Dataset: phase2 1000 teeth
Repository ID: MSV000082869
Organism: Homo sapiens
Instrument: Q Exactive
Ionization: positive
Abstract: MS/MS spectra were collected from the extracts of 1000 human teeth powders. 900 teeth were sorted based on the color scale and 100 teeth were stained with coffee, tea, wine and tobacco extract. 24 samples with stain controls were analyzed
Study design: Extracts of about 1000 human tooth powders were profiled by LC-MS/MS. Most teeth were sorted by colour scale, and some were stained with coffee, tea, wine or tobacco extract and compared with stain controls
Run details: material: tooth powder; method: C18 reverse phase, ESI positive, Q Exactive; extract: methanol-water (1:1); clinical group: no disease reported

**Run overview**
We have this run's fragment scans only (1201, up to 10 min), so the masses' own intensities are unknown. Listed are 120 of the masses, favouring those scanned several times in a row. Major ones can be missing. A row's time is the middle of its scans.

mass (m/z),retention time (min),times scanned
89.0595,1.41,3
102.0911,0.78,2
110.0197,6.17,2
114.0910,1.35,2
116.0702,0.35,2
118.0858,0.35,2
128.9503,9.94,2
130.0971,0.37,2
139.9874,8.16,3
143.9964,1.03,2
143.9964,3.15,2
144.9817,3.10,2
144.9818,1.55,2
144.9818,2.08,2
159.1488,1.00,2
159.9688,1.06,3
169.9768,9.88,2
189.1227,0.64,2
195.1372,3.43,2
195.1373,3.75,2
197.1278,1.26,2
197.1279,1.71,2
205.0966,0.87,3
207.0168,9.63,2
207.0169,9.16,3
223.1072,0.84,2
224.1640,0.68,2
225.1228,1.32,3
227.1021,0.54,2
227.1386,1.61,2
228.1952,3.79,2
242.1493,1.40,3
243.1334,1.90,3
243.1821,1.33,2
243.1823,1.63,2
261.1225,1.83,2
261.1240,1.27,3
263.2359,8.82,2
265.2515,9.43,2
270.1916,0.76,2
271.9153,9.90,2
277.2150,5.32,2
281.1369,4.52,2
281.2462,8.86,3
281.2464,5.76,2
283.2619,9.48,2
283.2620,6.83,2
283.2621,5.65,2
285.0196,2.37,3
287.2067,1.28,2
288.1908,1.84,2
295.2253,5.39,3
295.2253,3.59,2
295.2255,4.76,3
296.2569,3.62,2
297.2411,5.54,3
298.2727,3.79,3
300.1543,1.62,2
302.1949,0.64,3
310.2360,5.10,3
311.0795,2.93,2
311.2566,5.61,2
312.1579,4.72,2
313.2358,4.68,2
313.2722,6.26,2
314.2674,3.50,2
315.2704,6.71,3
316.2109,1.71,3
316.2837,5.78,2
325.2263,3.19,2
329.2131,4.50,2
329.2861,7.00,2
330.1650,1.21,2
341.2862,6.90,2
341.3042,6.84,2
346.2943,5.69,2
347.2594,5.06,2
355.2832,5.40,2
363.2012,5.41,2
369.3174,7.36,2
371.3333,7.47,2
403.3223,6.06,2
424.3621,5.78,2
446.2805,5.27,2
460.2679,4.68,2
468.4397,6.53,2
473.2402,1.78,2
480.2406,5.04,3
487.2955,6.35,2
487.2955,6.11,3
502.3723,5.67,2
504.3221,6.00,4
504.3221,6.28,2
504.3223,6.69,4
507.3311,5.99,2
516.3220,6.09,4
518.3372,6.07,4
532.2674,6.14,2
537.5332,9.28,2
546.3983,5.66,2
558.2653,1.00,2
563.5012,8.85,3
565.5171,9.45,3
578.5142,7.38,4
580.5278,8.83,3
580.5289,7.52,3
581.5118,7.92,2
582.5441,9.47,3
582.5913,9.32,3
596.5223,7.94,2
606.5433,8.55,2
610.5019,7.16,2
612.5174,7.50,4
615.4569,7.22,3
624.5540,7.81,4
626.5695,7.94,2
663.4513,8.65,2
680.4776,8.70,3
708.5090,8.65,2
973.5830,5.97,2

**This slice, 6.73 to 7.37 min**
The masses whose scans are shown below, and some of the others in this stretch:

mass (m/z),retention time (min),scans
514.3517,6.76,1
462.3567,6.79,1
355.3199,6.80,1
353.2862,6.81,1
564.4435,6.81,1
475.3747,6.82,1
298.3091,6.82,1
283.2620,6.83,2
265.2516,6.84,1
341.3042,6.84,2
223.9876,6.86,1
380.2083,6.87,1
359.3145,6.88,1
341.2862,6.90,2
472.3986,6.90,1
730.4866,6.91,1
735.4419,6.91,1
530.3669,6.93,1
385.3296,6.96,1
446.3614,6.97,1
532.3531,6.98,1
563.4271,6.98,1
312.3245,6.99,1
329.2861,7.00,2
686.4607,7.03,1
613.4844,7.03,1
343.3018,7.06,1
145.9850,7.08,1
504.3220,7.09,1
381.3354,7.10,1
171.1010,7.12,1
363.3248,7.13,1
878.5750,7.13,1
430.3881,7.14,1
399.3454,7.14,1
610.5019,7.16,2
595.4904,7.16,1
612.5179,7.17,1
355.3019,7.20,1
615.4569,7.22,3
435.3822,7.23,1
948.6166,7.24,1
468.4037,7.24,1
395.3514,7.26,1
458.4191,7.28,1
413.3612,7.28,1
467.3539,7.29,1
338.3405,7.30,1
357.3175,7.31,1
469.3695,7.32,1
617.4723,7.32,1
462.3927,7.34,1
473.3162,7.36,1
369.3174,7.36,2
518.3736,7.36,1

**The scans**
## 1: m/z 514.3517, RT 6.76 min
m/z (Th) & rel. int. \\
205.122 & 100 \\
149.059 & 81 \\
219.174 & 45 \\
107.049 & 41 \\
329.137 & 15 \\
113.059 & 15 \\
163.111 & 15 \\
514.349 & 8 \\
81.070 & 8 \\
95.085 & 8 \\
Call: C31H48NO5+; most likely C31H44O5 as [M+NH4]+. No structure assigned. (p = 0.86).
Structure candidates for C31H44O5 [M+NH4]+, most likely first: Cc1cc(CCC(=O)O)cc(C(C)(C)C)c1OC(=O)CCc1cc(C(C)(C)C)c(O)c(C(C)(C)C)c1 (0.15) | none of these (0.85)
Annotated peaks: 81.070: C6H9+ | 95.085: C7H11+ | 107.049: C7H7O+ | 113.059: C6H9O2+ | 149.059: C9H9O2+ | 163.111: C11H15O+ | 205.122: C13H17O2+ | 219.174: C15H23O+ | 329.137: C19H21O5+ loss of C12H27N | 514.349: C31H48NO5+ precursor

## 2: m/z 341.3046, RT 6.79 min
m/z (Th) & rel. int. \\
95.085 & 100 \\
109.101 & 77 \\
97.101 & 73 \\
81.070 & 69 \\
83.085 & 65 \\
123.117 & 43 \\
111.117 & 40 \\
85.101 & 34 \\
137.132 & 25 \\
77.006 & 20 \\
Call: Tentatively the lipid MG 18:0 (C21H42O4, [M+H-H2O]+). (p = 0.58).
Annotated peaks: 81.070: C6H9+ | 83.085: C6H11+ | 85.101: C6H13+ | 95.085: C7H11+ | 97.101: C7H13+ | 109.101: C8H13+ | 111.117: C8H15+ | 123.117: C9H15+ | 137.132: C10H17+

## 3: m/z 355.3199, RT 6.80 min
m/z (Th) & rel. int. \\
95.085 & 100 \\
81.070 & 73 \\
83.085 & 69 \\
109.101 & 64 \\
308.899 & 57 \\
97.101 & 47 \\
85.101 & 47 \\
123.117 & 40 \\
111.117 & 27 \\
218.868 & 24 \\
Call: C22H43O3+; most likely C22H42O3 as [M+H]+. No structure assigned. (p = 0.78).
Annotated peaks: 81.070: C6H9+ | 83.085: C6H11+ | 85.101: C6H13+ | 95.085: C7H11+ | 97.101: C7H13+ | 109.101: C8H13+ | 111.117: C8H15+ | 123.117: C9H15+

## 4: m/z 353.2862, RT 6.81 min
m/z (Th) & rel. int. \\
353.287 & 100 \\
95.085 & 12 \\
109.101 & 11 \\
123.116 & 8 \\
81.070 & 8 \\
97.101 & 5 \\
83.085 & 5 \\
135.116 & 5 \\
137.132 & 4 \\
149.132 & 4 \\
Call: Small ions: 149.132 C11H17+, 137.132 C10H17+, 135.116 C10H15+, 123.116 C9H15+, 109.101 C8H13+, 97.101 C7H13+, 95.085 C7H11+, 83.085 C6H11+, 81.070 C6H9+. Ranked ion formulas (unconfirmed): C22H41OS+, score 0.45. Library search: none.

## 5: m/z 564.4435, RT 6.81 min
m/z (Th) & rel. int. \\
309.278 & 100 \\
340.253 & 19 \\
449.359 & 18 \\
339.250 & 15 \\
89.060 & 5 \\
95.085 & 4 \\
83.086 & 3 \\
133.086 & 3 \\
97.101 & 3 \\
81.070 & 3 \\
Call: [M+NH4]+ of C30H58O8; probably CCCCCCCCC=CCCCCCCCC(=O)OCCOCCOCCOCCOCCOCCO or a near isomer. (p = 0.74). Likely class: Fatty Acyls.
Annotated peaks: 95.085: C7H11+ | 309.278: C20H37O2+

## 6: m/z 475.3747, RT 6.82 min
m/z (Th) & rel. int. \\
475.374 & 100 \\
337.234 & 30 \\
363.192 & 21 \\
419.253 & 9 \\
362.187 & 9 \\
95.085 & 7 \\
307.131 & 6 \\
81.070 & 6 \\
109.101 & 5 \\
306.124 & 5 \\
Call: Small ions: 109.101 C8H13+, 95.085 C7H11+, 81.070 C6H9+. Formula: undetermined. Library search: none.

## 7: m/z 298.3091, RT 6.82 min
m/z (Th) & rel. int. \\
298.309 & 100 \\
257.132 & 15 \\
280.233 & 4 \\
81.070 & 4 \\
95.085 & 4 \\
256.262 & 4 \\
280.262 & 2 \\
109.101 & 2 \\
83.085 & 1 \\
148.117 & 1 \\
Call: Tentative composition C19H40NO+.

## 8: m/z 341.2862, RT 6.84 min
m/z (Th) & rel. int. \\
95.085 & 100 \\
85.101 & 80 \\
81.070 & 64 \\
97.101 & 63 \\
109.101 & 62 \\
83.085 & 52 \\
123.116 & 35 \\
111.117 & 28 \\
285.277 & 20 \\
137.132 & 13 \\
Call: Small ions: 137.132 C10H17+, 123.116 C9H15+, 111.117 C8H15+, 109.101 C8H13+, 97.101 C7H13+, 95.085 C7H11+, 85.101 C6H13+, 83.085 C6H11+, 81.070 C6H9+. Formula: undetermined. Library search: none.

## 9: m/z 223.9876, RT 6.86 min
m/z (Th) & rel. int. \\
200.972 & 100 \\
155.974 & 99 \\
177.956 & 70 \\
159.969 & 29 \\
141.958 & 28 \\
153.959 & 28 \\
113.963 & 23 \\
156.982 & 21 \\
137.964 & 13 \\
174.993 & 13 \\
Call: Reads as inorganic or metal-containing ion. (p = 0.80)

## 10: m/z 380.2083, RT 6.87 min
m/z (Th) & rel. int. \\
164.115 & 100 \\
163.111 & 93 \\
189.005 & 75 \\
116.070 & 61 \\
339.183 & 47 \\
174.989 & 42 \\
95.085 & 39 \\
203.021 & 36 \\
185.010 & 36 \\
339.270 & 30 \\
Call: Reads as metal adduct ion. This scan alone may not settle the call. (p = 0.85)

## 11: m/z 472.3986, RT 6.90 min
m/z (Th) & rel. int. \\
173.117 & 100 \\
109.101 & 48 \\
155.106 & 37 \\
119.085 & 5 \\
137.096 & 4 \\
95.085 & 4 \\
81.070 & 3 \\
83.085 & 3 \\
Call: Precursor ion composition C27H54NO5+; no structure assigned.
Annotated peaks: 109.101: C8H13+ | 119.085: C9H11+ | 137.096: C9H13O+ | 155.106: C9H15O2+ | 173.117: C9H17O3+

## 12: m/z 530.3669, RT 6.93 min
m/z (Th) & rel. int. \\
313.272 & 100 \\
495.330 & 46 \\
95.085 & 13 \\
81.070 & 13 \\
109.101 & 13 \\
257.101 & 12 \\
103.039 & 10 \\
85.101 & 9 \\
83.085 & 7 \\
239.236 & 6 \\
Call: C28H52NO8+; most likely C28H48O8 as [M+NH4]+. No structure assigned. (p = 0.98).
Annotated peaks: 81.070: C6H9+ | 83.085: C6H11+ | 85.101: C6H13+ | 95.085: C7H11+ | 103.039: C4H7O3+ | 109.101: C8H13+ | 239.236: C16H31O+ | 257.101: C12H17O6+ | 313.272: C19H37O3+ | 495.330: C28H47O7+ loss of H2O + NH3

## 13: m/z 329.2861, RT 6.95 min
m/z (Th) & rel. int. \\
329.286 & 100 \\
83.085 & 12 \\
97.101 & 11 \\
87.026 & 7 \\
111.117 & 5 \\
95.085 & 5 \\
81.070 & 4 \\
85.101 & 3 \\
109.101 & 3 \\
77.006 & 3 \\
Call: C20H41OS+; most likely C20H40OS as [M+H]+. No structure assigned. (p = 0.75).
Annotated peaks: 77.006: C2H5OS+ | 81.070: C6H9+ | 83.085: C6H11+ | 85.101: C6H13+ | 87.026: C4H7S+ | 95.085: C7H11+ | 97.101: C7H13+ | 109.101: C8H13+ | 111.117: C8H15+ | 329.286: C20H41OS+ precursor

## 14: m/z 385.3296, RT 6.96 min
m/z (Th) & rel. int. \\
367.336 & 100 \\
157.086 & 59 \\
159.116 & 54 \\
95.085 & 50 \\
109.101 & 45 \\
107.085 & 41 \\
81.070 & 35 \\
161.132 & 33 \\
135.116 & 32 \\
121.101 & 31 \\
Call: C23H45O4+; most likely C23H44O4 as [M+H]+. No structure assigned. This scan alone may not settle the call. (p = 0.78).
Annotated peaks: 81.070: C6H9+ | 95.085: C7H11+ | 107.085: C8H11+ | 109.101: C8H13+ | 121.101: C9H13+ | 135.116: C10H15+ | 157.086: C8H13O3+ | 159.116: C12H15+ | 161.132: C12H17+

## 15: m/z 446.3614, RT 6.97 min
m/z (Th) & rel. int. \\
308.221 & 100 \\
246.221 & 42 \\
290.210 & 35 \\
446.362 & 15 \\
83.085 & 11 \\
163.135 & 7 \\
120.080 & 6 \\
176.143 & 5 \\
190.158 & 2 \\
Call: Tentative composition C28H48NO3+. (p = 0.90).
Annotated peaks: 83.085: C6H11+ | 120.080: C8H10N+ | 176.143: C12H18N+ | 246.221: C17H28N+ | 290.210: C18H28NO2+ loss of C10H20O | 308.221: C18H30NO3+ loss of C10H18 | 446.362: C28H48NO3+ precursor

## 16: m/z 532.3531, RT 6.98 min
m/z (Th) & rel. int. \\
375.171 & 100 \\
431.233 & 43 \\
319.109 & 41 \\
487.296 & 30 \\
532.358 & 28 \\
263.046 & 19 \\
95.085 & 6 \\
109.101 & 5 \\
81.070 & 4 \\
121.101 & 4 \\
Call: Neutral losses: C2H7N to 487.296. Small ions: 95.085 C7H11+. Ranked ion formulas (unconfirmed): C31H51NO4P+, score 0.28. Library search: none.

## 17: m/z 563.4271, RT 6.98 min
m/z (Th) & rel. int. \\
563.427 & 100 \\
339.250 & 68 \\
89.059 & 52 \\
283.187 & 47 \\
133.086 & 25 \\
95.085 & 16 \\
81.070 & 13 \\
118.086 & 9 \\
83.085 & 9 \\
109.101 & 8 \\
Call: Small ions: 133.086 C6H13O3+, 118.086 C5H12NO2+, 109.101 C8H13+, 95.085 C7H11+, 89.059 C4H9O2+, 83.085 C6H11+, 81.070 C6H9+. Often a marker: 133.086 (polyethylene glycol unit), 89.059 (polyethylene glycol unit); isomers are possible. Formula: undetermined. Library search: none.

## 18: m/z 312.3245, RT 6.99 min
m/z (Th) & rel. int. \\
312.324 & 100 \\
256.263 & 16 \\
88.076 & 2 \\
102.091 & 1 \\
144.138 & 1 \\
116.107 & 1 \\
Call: C20H42NO+; most likely C20H41NO as [M+H]+. No structure assigned. (p = 0.98).
Structure candidates for C20H41NO [M+H]+, most likely first: Palmitamide, N-isobutyl-, CCCCCCCCCCCCCCCC(=O)NCC(C)C (0.09) | N-butylhexadecanamide, CCCCCCCCCCCCCCCC(=O)NCCCC (0.08) | none of these (0.83)
Annotated peaks: 88.076: C4H10NO+ | 102.091: C5H12NO+ | 144.138: C8H18NO+ loss of C12H24 | 256.263: C16H34NO+ loss of C4H8 | 312.324: C20H42NO+ precursor

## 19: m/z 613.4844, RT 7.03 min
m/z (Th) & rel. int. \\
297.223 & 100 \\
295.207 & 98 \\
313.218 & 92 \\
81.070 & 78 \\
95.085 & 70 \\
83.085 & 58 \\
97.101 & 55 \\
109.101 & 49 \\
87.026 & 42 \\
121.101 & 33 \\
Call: Small ions: 121.101 C9H13+, 109.101 C8H13+, 97.101 C7H13+, 95.085 C7H11+, 83.085 C6H11+, 81.070 C6H9+. Ranked ion formulas (unconfirmed): C36H69O5S+, score 0.10. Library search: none.

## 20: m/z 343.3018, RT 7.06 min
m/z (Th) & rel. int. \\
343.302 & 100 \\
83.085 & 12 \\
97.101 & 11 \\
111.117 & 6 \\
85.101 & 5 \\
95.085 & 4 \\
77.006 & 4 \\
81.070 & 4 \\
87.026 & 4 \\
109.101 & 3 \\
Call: Ranked ion formulas (unconfirmed): C21H43OS+, score 0.63. The first would be C21H42OS as [M+H]+. If C21H43OS+: fragments: 111.117 C8H15+, 109.101 C8H13+, 97.101 C7H13+, 95.085 C7H11+, 87.026 C4H7S+, 85.101 C6H13+, 83.085 C6H11+, 81.070 C6H9+, 77.006 C2H5OS+. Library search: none.

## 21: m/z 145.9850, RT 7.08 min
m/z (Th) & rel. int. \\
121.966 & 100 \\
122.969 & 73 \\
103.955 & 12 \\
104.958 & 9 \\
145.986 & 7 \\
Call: Reads as inorganic or metal-containing ion. (p = 0.80)

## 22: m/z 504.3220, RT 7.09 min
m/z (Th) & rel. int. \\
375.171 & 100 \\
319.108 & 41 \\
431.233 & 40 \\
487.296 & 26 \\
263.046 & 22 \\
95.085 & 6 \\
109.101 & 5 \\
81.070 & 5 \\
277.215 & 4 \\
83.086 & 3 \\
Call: Tentatively CC(C)(C)c1cc2c(c(C(C)(C)C)c1)OP(=O)(O)Oc1c(cc(C(C)(C)C)cc1C(C)(C)C)C2 (C29H43O4P, [M+NH4]+). (p = 0.62).
Structure candidates for C29H43O4P [M+NH4]+, most likely first: CC(C)(C)c1cc2c(c(C(C)(C)C)c1)OP(=O)(O)Oc1c(cc(C(C)(C)C)cc1C(C)(C)C)C2 (0.62) | none of these (0.38)
Annotated peaks: 81.070: C6H9+ | 95.085: C7H11+ | 109.101: C8H13+ | 263.046: C13H12O4P+ | 319.108: C17H20O4P+ loss of C12H27N | 375.171: C21H28O4P+ loss of C8H19N | 431.233: C25H36O4P+ loss of C4H11N | 487.296: C29H44O4P+ loss of NH3

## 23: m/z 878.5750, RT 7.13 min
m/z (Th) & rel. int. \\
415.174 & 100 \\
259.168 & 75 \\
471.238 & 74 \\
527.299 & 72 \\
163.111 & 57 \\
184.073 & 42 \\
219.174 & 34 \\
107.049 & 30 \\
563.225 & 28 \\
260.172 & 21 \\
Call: Small ions: 163.111 C11H15O+, 107.049 C7H7O+. Formula: undetermined. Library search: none.

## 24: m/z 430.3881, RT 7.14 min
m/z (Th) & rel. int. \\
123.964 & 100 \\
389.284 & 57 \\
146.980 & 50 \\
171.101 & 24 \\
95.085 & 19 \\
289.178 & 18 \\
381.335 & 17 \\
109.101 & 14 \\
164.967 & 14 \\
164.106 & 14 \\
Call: The ion is C25H52NO4+. This scan alone may not settle the call. Some main peaks are unassigned, so the spectrum may be mixed.

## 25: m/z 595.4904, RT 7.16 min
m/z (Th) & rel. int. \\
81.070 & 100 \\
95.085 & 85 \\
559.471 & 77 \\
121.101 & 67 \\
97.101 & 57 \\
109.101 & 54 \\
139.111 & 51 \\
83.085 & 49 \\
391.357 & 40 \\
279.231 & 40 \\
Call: C36H67O6+; most likely C36H66O6 as [M+H]+. No structure assigned. (p = 0.81). Likely class: Fatty Acyls.
Annotated peaks: 81.070: C6H9+ | 83.085: C6H11+ | 95.085: C7H11+ | 97.101: C7H13+ | 109.101: C8H13+ | 121.101: C9H13+ | 139.111: C9H15O+ | 279.231: C18H31O2+ | 391.357: C26H47O2+ | 559.471: C36H63O4+ loss of 2 H2O

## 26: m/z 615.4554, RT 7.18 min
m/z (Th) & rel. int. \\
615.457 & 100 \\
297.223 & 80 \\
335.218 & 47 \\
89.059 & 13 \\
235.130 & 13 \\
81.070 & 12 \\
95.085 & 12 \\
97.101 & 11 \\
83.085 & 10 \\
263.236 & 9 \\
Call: C36H64NaO6+; most likely C36H64O6 as [M+Na]+. No structure assigned. (p = 0.97). Likely class: Fatty Acyls.
Annotated peaks: 81.070: C6H9+ | 83.085: C6H11+ | 95.085: C7H11+ | 97.101: C7H13+ | 235.130: C12H20NaO3+ | 263.236: C18H31O+ | 335.218: C18H32NaO4+ | 615.457: C36H64NaO6+ precursor

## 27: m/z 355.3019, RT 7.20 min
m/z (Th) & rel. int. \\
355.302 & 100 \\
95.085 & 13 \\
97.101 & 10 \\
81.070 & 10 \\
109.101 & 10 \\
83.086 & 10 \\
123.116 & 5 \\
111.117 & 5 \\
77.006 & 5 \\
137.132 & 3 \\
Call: Ranked ion formulas (unconfirmed): C22H43OS+, score 0.62. If C22H43OS+: assigned ions: 137.132 C10H17+, 123.116 C9H15+, 111.117 C8H15+, 109.101 C8H13+, 97.101 C7H13+, 95.085 C7H11+, 83.086 C6H11+, 81.070 C6H9+, 77.006 C2H5OS+. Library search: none.

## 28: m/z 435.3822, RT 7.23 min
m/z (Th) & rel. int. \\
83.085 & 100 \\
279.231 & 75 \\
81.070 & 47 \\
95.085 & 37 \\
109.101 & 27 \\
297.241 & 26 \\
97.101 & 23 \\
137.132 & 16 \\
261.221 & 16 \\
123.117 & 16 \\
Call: Tentative composition C28H51O3+. (p = 0.70).
Annotated peaks: 81.070: C6H9+ | 83.085: C6H11+ | 95.085: C7H11+ | 97.101: C7H13+ | 109.101: C8H13+ | 123.117: C9H15+ | 137.132: C10H17+ | 261.221: C18H29O+ loss of C10H22O2 | 279.231: C18H31O2+ loss of C10H20O | 297.241: C18H33O3+ loss of C10H18

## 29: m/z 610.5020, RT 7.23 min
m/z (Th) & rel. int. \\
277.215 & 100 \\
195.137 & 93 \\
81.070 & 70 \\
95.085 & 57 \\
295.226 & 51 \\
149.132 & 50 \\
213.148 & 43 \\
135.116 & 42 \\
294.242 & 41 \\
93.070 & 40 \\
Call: Comes out with scan 26, and together they fit one molecule, C36H64O6, as [M+Na]+ there and [M+NH4]+ here. The ion is then C36H68NO6+.
Annotated peaks: 81.070: C6H9+ | 93.070: C7H9+ | 95.085: C7H11+ | 135.116: C10H15+ | 149.132: C11H17+ | 195.137: C12H19O2+ | 213.148: C12H21O3+ | 277.215: C18H29O2+ | 294.242: C18H32NO2+ | 295.226: C18H31O3+

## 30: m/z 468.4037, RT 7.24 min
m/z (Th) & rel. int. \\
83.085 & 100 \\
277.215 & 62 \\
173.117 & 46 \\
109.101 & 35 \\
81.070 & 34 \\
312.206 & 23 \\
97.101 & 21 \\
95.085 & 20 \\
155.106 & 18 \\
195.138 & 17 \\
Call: Small ions: 173.117 C9H17O3+, 155.106 C9H15O2+, 109.101 C8H13+, 97.101 C7H13+, 95.085 C7H11+, 83.085 C6H11+, 81.070 C6H9+. Ranked ion formulas (unconfirmed): C28H54NO4+, score 0.44. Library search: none.

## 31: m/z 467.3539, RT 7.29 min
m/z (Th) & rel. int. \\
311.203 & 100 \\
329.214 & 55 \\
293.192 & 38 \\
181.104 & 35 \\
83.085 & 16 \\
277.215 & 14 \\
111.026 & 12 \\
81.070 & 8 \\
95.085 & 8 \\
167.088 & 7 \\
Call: Ranked ion formulas (unconfirmed): C28H51O3S+, score 0.57. The first would be C28H50O3S as [M+H]+. If C28H51O3S+: fragment formulas: 329.214 C18H33O3S+, 311.203 C18H31O2S+, 293.192 C18H29OS+, 277.215 C18H29O2+, 181.104 C11H17S+, 167.088 C10H15S+, 111.026 C6H7S+, 95.085 C7H11+, 83.085 C6H11+, 81.070 C6H9+. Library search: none.

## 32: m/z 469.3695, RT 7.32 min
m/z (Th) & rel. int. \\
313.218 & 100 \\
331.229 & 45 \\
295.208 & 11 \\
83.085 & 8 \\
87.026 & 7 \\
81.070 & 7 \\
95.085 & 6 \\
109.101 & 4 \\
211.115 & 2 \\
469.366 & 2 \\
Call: Ranked ion formulas (unconfirmed): C28H53O3S+, score 0.51. If C28H53O3S+: assigned product ions: 331.229 C18H35O3S+, 313.218 C18H33O2S+, 295.208 C18H31OS+, 95.085 C7H11+, 87.026 C4H7S+, 83.085 C6H11+, 81.070 C6H9+. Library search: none.

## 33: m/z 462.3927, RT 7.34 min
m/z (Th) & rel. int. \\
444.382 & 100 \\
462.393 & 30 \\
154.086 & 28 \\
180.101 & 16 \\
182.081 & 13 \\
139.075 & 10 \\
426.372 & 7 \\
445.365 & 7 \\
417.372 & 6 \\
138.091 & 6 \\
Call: The ion is C29H52NO3+. (p = 0.92).
Annotated peaks: 138.091: C8H12NO+ | 139.075: C8H11O2+ | 154.086: C8H12NO2+ | 180.101: C10H14NO2+ | 182.081: C9H12NO3+ | 417.372: C28H49O2+ loss of CH3NO | 426.372: C29H48NO+ loss of 2 H2O | 444.382: C29H50NO2+ loss of H2O | 445.365: C29H49O3+ loss of NH3 | 462.393: C29H52NO3+ precursor

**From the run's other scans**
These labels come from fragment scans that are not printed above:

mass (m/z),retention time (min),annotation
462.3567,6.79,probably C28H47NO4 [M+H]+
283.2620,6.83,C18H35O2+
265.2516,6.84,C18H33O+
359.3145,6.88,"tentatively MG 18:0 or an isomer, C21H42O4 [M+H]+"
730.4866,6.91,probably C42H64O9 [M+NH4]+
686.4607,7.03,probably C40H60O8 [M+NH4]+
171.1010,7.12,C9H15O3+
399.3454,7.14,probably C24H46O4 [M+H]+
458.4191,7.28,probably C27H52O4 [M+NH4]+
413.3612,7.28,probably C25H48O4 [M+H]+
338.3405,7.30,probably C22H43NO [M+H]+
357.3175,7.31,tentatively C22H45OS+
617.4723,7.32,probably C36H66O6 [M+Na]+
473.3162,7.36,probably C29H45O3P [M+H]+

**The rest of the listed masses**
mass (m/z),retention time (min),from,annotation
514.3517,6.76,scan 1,probably C31H44O5 [M+NH4]+
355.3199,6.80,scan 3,probably C22H42O3 [M+H]+
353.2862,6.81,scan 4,unknown
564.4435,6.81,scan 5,"likely CCCCCCCCC=CCCCCCCCC(=O)OCCOCCOCCOCCOCCOCCO or an isomer, C30H58O8 [M+NH4]+, usually a lab contaminant"
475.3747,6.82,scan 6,unknown
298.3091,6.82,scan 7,tentatively C19H40NO+
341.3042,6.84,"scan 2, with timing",probably [M+H-H2O]+ of the molecule that gives 359.3145 (tentatively MG 18:0 or an isomer)
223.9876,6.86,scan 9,probably an inorganic or metal-containing ion
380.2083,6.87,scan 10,probably a metal adduct ion
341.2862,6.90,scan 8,unknown
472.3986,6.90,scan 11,C27H54NO5+
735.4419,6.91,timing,probably [M+Na]+ of the molecule that gives 730.4866 (C42H64O9)
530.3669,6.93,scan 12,probably C28H48O8 [M+NH4]+
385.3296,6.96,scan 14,probably C23H44O4 [M+H]+
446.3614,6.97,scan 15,tentatively C28H48NO3+
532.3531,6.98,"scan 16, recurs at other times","unknown (perhaps background, or a peak's tail)"
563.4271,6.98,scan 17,unknown
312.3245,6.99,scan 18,probably C20H41NO [M+H]+
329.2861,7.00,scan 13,probably C20H40OS [M+H]+
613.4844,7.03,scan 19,unknown
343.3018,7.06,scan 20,unknown
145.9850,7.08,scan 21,probably an inorganic or metal-containing ion
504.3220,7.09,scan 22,"tentatively CC(C)(C)c1cc2c(c(C(C)(C)C)c1)OP(=O)(O)Oc1c(cc(C(C)(C)C)cc1C(C)(C)C)C2, C29H43O4P [M+NH4]+, usually a lab contaminant"
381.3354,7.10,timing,probably [M+H-H2O]+ of the molecule that gives 399.3454 (C24H46O4)
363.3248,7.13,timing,probably [M+H-2H2O]+ of the molecule that gives 399.3454 (C24H46O4)
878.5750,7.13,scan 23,unknown
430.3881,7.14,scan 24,probably C25H52NO4+ (the spectrum may be mixed)
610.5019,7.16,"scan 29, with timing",probably [M+NH4]+ of the molecule that gives 615.4569 (C36H64O6)
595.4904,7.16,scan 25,probably C36H66O6 [M+H]+
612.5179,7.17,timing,probably [M+NH4]+ of the molecule that gives 595.4904 (C36H66O6)
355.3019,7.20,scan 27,unknown
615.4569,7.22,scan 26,probably C36H64O6 [M+Na]+
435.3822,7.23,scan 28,tentatively C28H51O3+
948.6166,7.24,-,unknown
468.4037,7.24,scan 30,unknown
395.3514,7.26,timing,probably [M+H-H2O]+ of the molecule that gives 413.3612 (C25H48O4)
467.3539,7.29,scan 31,unknown
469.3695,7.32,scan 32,unknown
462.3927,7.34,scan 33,C29H52NO3+
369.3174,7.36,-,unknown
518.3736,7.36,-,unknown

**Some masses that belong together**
- At 6.88 min, 2 masses probably come from one molecule, tentatively MG 18:0 or an isomer (C21H42O4): 359.3145 [M+H]+ and 341.3042 [M+H-H2O]+.
- At 6.91 min, 2 masses probably come from one molecule, C42H64O9: 730.4866 [M+NH4]+ and 735.4419 [M+Na]+.
- At 7.14 min, 3 masses probably come from one molecule, C24H46O4: 399.3454 [M+H]+, 381.3354 [M+H-H2O]+ and 363.3248 [M+H-2H2O]+.
- At 7.16 min, 2 masses probably come from one molecule, C36H66O6: 595.4904 [M+H]+ and 612.5179 [M+NH4]+.
- At 7.22 min, 2 masses probably come from one molecule, C36H64O6: 615.4569 [M+Na]+ and 610.5019 [M+NH4]+.
- At 7.28 min, 2 masses probably come from one molecule, C25H48O4: 413.3612 [M+H]+ and 395.3514 [M+H-H2O]+.